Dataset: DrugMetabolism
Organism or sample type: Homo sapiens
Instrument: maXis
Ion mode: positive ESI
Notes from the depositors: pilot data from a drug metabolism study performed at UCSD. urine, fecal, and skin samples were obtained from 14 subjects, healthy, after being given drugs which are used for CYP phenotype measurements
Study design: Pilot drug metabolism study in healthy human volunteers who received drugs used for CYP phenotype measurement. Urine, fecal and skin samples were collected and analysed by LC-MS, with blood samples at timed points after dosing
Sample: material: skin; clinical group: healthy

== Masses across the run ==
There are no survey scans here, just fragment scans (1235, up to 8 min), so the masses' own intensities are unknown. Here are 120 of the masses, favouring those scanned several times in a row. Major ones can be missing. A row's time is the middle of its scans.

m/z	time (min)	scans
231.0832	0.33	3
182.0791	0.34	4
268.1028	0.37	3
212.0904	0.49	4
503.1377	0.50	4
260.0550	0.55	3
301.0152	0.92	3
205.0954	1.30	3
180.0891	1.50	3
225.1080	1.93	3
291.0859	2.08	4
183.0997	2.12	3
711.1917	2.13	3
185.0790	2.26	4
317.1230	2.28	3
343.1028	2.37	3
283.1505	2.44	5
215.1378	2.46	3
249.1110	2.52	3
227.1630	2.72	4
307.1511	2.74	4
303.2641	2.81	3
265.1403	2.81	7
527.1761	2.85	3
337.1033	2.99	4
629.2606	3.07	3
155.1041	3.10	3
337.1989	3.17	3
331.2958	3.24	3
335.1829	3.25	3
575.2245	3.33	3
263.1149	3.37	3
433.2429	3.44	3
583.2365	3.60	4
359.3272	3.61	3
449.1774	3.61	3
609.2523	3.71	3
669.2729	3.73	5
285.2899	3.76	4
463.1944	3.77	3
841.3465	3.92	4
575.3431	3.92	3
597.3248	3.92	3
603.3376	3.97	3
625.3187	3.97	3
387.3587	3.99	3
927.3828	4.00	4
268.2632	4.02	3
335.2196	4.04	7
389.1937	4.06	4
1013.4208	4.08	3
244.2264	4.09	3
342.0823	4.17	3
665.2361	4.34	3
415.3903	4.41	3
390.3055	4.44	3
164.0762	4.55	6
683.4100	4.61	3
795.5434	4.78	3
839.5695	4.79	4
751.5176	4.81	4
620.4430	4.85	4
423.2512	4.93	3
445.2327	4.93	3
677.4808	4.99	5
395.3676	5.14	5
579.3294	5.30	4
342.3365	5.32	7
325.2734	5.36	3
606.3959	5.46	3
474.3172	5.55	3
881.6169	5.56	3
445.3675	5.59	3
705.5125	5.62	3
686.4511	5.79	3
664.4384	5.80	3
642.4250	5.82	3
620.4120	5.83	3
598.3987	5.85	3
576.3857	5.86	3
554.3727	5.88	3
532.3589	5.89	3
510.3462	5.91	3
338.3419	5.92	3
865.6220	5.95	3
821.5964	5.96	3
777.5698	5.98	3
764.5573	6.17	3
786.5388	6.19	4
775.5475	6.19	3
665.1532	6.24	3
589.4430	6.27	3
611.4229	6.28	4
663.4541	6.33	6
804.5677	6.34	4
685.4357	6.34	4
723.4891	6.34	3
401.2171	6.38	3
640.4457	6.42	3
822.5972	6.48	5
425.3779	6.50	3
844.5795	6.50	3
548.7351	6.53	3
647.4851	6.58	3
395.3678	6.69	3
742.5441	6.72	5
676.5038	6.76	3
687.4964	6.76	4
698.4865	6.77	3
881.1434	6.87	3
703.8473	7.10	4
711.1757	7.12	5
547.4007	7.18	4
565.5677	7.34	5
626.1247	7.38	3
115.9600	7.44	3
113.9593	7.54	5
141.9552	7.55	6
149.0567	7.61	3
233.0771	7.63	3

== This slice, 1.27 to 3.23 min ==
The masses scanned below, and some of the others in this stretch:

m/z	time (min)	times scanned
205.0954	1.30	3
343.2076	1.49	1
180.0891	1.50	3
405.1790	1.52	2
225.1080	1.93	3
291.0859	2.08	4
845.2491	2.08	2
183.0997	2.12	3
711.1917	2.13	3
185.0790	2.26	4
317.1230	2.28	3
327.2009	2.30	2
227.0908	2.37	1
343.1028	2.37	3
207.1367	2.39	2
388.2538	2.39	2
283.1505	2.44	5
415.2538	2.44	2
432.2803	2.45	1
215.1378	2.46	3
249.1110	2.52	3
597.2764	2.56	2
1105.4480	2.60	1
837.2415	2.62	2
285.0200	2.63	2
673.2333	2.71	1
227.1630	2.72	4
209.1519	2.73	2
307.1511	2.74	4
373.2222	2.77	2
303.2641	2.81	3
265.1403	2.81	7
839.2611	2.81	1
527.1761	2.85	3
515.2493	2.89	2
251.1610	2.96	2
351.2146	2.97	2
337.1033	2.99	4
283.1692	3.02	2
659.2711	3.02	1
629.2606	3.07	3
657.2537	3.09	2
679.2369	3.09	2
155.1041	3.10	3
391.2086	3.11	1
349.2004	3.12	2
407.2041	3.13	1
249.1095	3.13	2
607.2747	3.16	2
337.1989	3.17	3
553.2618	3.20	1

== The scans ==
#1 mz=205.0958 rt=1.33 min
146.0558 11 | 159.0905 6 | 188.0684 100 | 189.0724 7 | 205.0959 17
C11H12N2O2, seen as [M+H]+. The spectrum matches Tryptophan, NC(Cc1c[nH]c2ccccc12)C(=O)O (MSI level 2). Could also be O=C(O)CNCc1c[nH]c2ccccc12.
Peaks: 159.0905 C10H11N2+ loss of CH2O2; 188.0684 C11H10NO2+ loss of NH3; 205.0959 C11H13N2O2+ precursor

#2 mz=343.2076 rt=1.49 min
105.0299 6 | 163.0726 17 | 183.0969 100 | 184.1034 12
Composition C16H32NaO6+; not identified further. Confidence 0.97.
Peaks: 183.0969 C8H16NaO3+

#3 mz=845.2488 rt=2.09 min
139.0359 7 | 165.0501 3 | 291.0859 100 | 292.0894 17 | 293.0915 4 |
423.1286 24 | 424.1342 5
Composition C40H45O20+; not identified further. Confidence 0.94.
Peaks: 291.0859 C15H15O6+

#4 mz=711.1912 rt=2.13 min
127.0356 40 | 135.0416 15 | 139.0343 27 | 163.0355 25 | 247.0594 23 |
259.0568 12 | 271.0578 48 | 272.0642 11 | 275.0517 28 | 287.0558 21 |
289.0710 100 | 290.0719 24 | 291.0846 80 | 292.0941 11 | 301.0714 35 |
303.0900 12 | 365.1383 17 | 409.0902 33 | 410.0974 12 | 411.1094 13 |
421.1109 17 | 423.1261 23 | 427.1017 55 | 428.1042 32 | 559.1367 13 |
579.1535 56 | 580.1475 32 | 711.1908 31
C35H35O16+; most likely C35H34O16 as [M+H]+. No structure assigned. Confidence 0.99.
Peaks: 247.0594 C13H11O5+; 259.0568 C14H11O5+; 271.0578 C15H11O5+; 275.0517 C14H11O6+; 287.0558 C15H11O6+; 289.0710 C15H13O6+; 291.0846 C15H15O6+; 301.0714 C16H13O6+; 303.0900 C9H19O11+; 365.1383 C22H21O5+; 409.0902 C22H17O8+; 421.1109 C20H21O10+; 423.1261 C20H23O10+; 711.1908 C35H35O16+ precursor
Possible structures for C35H34O16 [M+H]+ (probability): Oc1cc(O)c2c(c1)OC(c1ccc(O)c(O)c1)C(OC1OCC(O)C(O)C1O)C2c1c(O)cc(O)c2c1OC(c1ccc(O)c(O)c1)C(O)C2 (in silico): 0.09; Oc1cc(O)c2c(c1)OC(c1ccc(O)c(O)c1)C(O)C2c1c(OC2OCC(O)C(O)C2O)cc(O)c2c1OC(c1ccc(O)c(O)c1)C(O)C2: 0.07; something else: 0.84

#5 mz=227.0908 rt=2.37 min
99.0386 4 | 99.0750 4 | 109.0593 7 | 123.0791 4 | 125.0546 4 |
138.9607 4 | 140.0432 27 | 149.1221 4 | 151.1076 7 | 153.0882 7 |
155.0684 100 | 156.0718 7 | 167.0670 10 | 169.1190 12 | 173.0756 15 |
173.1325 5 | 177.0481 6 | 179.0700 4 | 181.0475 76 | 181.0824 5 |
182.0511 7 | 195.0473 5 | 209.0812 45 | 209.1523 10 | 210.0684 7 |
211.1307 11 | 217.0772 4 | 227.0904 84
C11H15O5+; most likely C11H14O5 as [M+H]+. No structure assigned. Confidence 0.97. Class: Organooxygen compounds.
Peaks: 155.0684 C8H11O3+ loss of C3H4O2; 179.0700 C10H11O3+ loss of CH4O2; 181.0475 C9H9O4+ loss of C2H6O; 209.0812 C11H13O4+ loss of H2O; 227.0904 C11H15O5+ precursor
Possible structures for C11H14O5 [M+H]+ (probability): COc1cc(C(=O)CCO)cc(OC)c1O: 0.33; 3-hydroxy-1-(2-hydroxy-4,5-dimethoxyphenyl)propan-1-one, COc1cc(O)c(C(=O)CCO)cc1OC: 0.15; 3-hydroxy-1-(3-hydroxy-4,5-dimethoxyphenyl)propan-1-one, COc1cc(C(=O)CCO)cc(O)c1OC: 0.06; 3-hydroxy-1-(2-hydroxy-4,6-dimethoxyphenyl)propan-1-one, COc1cc(O)c(C(=O)CCO)c(OC)c1: 0.03; something else: 0.43

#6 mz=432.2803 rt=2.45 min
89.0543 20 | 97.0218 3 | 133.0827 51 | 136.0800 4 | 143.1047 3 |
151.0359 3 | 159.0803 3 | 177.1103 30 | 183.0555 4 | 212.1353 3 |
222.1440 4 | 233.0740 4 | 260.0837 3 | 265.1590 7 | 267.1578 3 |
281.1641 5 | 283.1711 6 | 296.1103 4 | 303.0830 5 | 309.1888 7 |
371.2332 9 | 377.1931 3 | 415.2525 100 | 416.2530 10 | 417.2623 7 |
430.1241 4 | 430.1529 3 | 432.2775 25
Composition C18H42NO10+; not identified further. Another ion of the same compound would help confirm this. Confidence 0.91.
Peaks: 177.1103 C8H17O4+; 283.1711 C12H27O7+; 415.2525 C18H39O10+ loss of NH3; 432.2775 C18H42NO10+ precursor

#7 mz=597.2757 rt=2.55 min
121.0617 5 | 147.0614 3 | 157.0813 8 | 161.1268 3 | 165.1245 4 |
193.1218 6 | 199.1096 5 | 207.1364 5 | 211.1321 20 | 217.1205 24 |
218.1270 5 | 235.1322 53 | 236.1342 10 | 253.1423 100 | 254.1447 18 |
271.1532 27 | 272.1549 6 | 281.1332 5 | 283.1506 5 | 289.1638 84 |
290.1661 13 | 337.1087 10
C26H45O15+; most likely C26H44O15 as [M+H]+. No structure assigned. Confidence 0.94.
Peaks: 193.1218 C12H17O2+; 199.1096 C14H15O+; 207.1364 C13H19O2+; 211.1321 C12H19O3+; 217.1205 C14H17O2+; 235.1322 C14H19O3+; 253.1423 C14H21O4+; 271.1532 C14H23O5+; 281.1332 C22H17+; 283.1506 C15H23O5+; 289.1638 C14H25O6+; 337.1087 C13H21O10+

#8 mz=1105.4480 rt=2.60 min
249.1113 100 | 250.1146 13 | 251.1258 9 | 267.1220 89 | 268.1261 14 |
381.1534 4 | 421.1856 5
Composition C54H73O24+; not identified further. Confidence 0.98.
Peaks: 249.1113 C14H17O4+; 251.1258 C14H19O4+; 267.1220 C14H19O5+

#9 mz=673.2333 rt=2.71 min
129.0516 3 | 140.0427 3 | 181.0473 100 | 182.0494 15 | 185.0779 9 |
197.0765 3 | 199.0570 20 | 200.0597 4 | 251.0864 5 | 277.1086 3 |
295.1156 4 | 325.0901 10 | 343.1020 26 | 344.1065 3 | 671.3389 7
C30H41O17+; most likely C30H40O17 as [M+H]+. No structure assigned. Confidence 0.96.
Peaks: 181.0473 C9H9O4+; 251.0864 C20H11+; 295.1156 C15H19O6+; 325.0901 C15H17O8+; 343.1020 C15H19O9+

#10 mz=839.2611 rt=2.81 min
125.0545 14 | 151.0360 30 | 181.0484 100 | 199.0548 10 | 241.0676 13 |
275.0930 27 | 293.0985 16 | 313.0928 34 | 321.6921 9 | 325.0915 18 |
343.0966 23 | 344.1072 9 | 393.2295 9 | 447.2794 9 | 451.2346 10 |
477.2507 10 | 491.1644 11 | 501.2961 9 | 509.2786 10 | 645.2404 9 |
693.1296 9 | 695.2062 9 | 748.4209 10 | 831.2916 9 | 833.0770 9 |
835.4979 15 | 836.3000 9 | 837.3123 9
C38H47O21+; most likely C38H46O21 as [M+H]+. No structure assigned. A better scan would help confirm this. Confidence 0.88.
Peaks: 181.0484 C9H9O4+; 241.0676 C11H13O6+; 275.0930 C15H15O5+; 293.0985 C15H17O6+; 313.0928 C14H17O8+; 325.0915 C15H17O8+; 343.0966 C22H15O4+; 393.2295 C22H33O6+; 451.2346 C24H35O8+; 491.1644 C28H27O8+; 645.2404 C29H41O16+; 693.1296 C30H29O19+; 695.2062 C28H39O20+

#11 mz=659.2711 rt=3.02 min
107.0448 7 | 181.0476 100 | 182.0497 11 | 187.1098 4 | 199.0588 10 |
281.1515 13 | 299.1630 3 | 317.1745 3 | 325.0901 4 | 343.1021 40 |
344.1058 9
Composition C34H43O13+; not identified further. Confidence 0.91.
Peaks: 181.0476 C9H9O4+; 199.0588 C9H11O5+; 281.1515 C19H21O2+; 325.0901 C15H17O8+; 343.1021 C15H19O9+

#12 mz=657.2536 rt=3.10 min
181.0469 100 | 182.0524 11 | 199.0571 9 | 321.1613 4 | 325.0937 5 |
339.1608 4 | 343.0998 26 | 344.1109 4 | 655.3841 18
C34H41O13+; most likely C34H40O13 as [M+H]+. No structure assigned. Confidence 0.79.
Peaks: 181.0469 C9H9O4+; 199.0571 C9H11O5+; 325.0937 C15H17O8+; 343.0998 C15H19O9+
Possible structures for C34H40O13 [M+H]+ (probability): COc1cc(C(=O)OCC2OC(OC(CCc3ccc(O)cc3)CC(=O)CCc3ccc(O)cc3)C(O)C(O)C2O)cc(OC)c1O (in silico): 0.12; something else: 0.88

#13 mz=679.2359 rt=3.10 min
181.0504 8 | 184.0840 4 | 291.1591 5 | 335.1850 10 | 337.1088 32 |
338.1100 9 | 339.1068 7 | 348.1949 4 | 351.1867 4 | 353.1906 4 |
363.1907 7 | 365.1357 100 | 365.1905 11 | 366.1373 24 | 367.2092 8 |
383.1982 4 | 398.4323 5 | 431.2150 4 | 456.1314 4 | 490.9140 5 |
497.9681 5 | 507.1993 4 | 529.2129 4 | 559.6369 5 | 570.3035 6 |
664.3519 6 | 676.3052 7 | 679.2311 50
Comes out with scan 12, and the two masses fit one molecule, C34H40O13, as [M+H]+ there and [M+Na]+ here. So this ion is probably C34H40NaO13+.
Peaks: 181.0504 C9H9O4+; 291.1591 C17H23O4+; 529.2129 C30H34NaO7+; 679.2311 C34H40NaO13+ precursor

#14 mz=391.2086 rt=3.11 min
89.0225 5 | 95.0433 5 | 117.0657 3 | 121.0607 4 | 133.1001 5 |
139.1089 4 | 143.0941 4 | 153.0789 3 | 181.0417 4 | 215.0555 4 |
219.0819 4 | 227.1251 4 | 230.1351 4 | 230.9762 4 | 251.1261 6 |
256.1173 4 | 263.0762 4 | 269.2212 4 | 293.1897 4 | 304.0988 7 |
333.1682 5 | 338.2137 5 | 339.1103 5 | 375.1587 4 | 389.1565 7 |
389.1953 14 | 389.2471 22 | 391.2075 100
Best ion formula, uncertain: C20H32NaO6+. A better scan would help confirm this.

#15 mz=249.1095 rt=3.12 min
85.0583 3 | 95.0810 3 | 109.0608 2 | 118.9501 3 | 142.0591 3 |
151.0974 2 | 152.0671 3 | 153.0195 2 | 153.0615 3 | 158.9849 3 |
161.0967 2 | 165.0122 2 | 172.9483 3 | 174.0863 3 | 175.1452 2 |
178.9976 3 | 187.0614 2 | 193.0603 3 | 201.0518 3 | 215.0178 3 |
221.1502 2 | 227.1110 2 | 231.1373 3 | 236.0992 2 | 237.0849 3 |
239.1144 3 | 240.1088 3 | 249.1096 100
Best ion formula, uncertain: C14H17O4+. A better scan would help confirm this.

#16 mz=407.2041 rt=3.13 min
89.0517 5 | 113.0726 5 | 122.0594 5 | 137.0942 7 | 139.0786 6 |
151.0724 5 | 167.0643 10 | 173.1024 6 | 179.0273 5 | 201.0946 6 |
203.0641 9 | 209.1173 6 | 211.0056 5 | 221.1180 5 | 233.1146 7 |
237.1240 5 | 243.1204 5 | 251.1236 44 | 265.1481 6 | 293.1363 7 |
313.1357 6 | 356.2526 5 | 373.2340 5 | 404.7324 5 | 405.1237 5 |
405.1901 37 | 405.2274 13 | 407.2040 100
Best ion formula, uncertain: C22H31O7+. A better scan would help confirm this.

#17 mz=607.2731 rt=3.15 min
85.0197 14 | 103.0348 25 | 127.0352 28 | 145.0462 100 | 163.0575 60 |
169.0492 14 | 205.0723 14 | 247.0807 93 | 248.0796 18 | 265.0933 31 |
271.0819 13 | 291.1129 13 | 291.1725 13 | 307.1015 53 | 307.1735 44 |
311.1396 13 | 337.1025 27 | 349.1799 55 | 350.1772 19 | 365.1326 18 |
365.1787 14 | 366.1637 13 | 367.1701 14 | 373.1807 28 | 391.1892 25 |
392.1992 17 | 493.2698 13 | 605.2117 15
C31H43O12+; most likely C31H42O12 as [M+H]+. No structure assigned. A better scan would help confirm this. Confidence 0.88.
Peaks: 169.0492 C8H9O4+; 247.0807 C10H15O7+; 265.0933 C10H17O8+; 271.0819 C12H15O7+; 291.1129 C23H15+; 291.1725 C21H23O+; 307.1015 C12H19O9+; 307.1735 C14H27O7+; 311.1396 C23H19O+; 349.1799 C23H25O3+; 365.1787 C16H29O9+; 367.1701 C19H27O7+; 373.1807 C18H29O8+

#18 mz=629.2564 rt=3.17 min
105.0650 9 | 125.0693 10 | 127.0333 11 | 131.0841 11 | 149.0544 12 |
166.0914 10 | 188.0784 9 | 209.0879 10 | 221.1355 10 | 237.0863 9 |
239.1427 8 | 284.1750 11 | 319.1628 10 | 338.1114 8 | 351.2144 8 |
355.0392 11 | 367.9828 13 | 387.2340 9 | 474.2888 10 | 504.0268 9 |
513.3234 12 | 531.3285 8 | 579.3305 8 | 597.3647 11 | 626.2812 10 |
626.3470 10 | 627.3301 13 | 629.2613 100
Best ion formula, uncertain: C33H41O12+. A better scan would help confirm this.

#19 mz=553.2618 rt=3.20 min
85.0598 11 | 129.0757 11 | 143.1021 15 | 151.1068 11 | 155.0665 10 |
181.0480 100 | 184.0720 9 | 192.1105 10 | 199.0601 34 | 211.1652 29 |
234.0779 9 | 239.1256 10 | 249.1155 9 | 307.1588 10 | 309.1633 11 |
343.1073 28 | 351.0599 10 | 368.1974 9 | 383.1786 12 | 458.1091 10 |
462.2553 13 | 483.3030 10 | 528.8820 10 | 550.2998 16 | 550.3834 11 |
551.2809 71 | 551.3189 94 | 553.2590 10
Best ion formula, uncertain: C28H41O11+. A better scan would help confirm this. Some main peaks are unassigned, so the spectrum may be mixed.

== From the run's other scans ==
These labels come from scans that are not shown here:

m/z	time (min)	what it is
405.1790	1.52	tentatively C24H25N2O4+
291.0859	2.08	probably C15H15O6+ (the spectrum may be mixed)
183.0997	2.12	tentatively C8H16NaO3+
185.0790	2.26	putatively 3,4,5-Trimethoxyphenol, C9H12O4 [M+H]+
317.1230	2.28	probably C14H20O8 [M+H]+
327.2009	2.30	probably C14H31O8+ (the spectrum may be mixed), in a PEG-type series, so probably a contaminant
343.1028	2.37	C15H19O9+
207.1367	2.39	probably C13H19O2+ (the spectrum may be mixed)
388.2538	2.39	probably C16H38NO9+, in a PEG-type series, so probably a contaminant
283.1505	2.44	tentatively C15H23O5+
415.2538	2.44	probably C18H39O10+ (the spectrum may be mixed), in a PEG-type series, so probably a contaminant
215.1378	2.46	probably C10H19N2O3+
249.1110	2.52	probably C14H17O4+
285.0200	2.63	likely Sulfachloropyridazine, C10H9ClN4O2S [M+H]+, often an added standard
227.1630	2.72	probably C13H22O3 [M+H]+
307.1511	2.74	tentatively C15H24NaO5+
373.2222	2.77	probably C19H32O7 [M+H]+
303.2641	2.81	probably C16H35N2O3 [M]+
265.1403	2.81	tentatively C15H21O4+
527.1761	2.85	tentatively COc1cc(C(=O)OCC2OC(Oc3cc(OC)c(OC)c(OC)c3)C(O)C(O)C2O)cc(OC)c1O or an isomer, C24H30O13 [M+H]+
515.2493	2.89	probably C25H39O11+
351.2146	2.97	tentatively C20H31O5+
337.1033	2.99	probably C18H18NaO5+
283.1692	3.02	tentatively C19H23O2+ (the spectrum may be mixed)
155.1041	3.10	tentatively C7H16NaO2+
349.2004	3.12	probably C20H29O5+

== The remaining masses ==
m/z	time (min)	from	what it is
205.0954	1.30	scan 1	putatively Tryptophan or an isomer, C11H12N2O2 [M+H]+
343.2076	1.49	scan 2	C16H32NaO6+
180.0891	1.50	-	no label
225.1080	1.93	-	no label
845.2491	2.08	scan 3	C40H45O20+
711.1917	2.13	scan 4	probably C35H34O16 [M+H]+
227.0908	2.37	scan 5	probably C11H14O5 [M+H]+
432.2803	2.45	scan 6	probably C18H42NO10+, in a PEG-type series, so probably a contaminant
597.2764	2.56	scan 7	probably C26H44O15 [M+H]+
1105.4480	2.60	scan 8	C54H73O24+
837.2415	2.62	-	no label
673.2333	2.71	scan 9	probably C30H40O17 [M+H]+
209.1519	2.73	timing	probably [M+H-H2O]+ of the molecule that gives 227.1630 (C13H22O3)
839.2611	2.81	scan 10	probably C38H46O21 [M+H]+
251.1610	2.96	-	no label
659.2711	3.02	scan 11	C34H43O13+
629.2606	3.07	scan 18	tentatively C33H41O12+
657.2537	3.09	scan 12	probably C34H40O13 [M+H]+
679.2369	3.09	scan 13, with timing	probably [M+Na]+ of the molecule that gives 657.2537 (C34H40O13)
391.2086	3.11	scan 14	tentatively C20H32NaO6+
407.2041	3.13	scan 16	tentatively C22H31O7+
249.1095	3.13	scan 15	tentatively C14H17O4+
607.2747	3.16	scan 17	probably C31H42O12 [M+H]+
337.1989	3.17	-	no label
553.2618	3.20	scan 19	tentatively C28H41O11+ (the spectrum may be mixed)

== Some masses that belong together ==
- At 2.72 min, 2 masses probably come from one molecule, C13H22O3: 227.1630 [M+H]+ and 209.1519 [M+H-H2O]+.
- At 3.09 min, 2 masses probably come from one molecule, C34H40O13: 657.2537 [M+H]+ and 679.2369 [M+Na]+.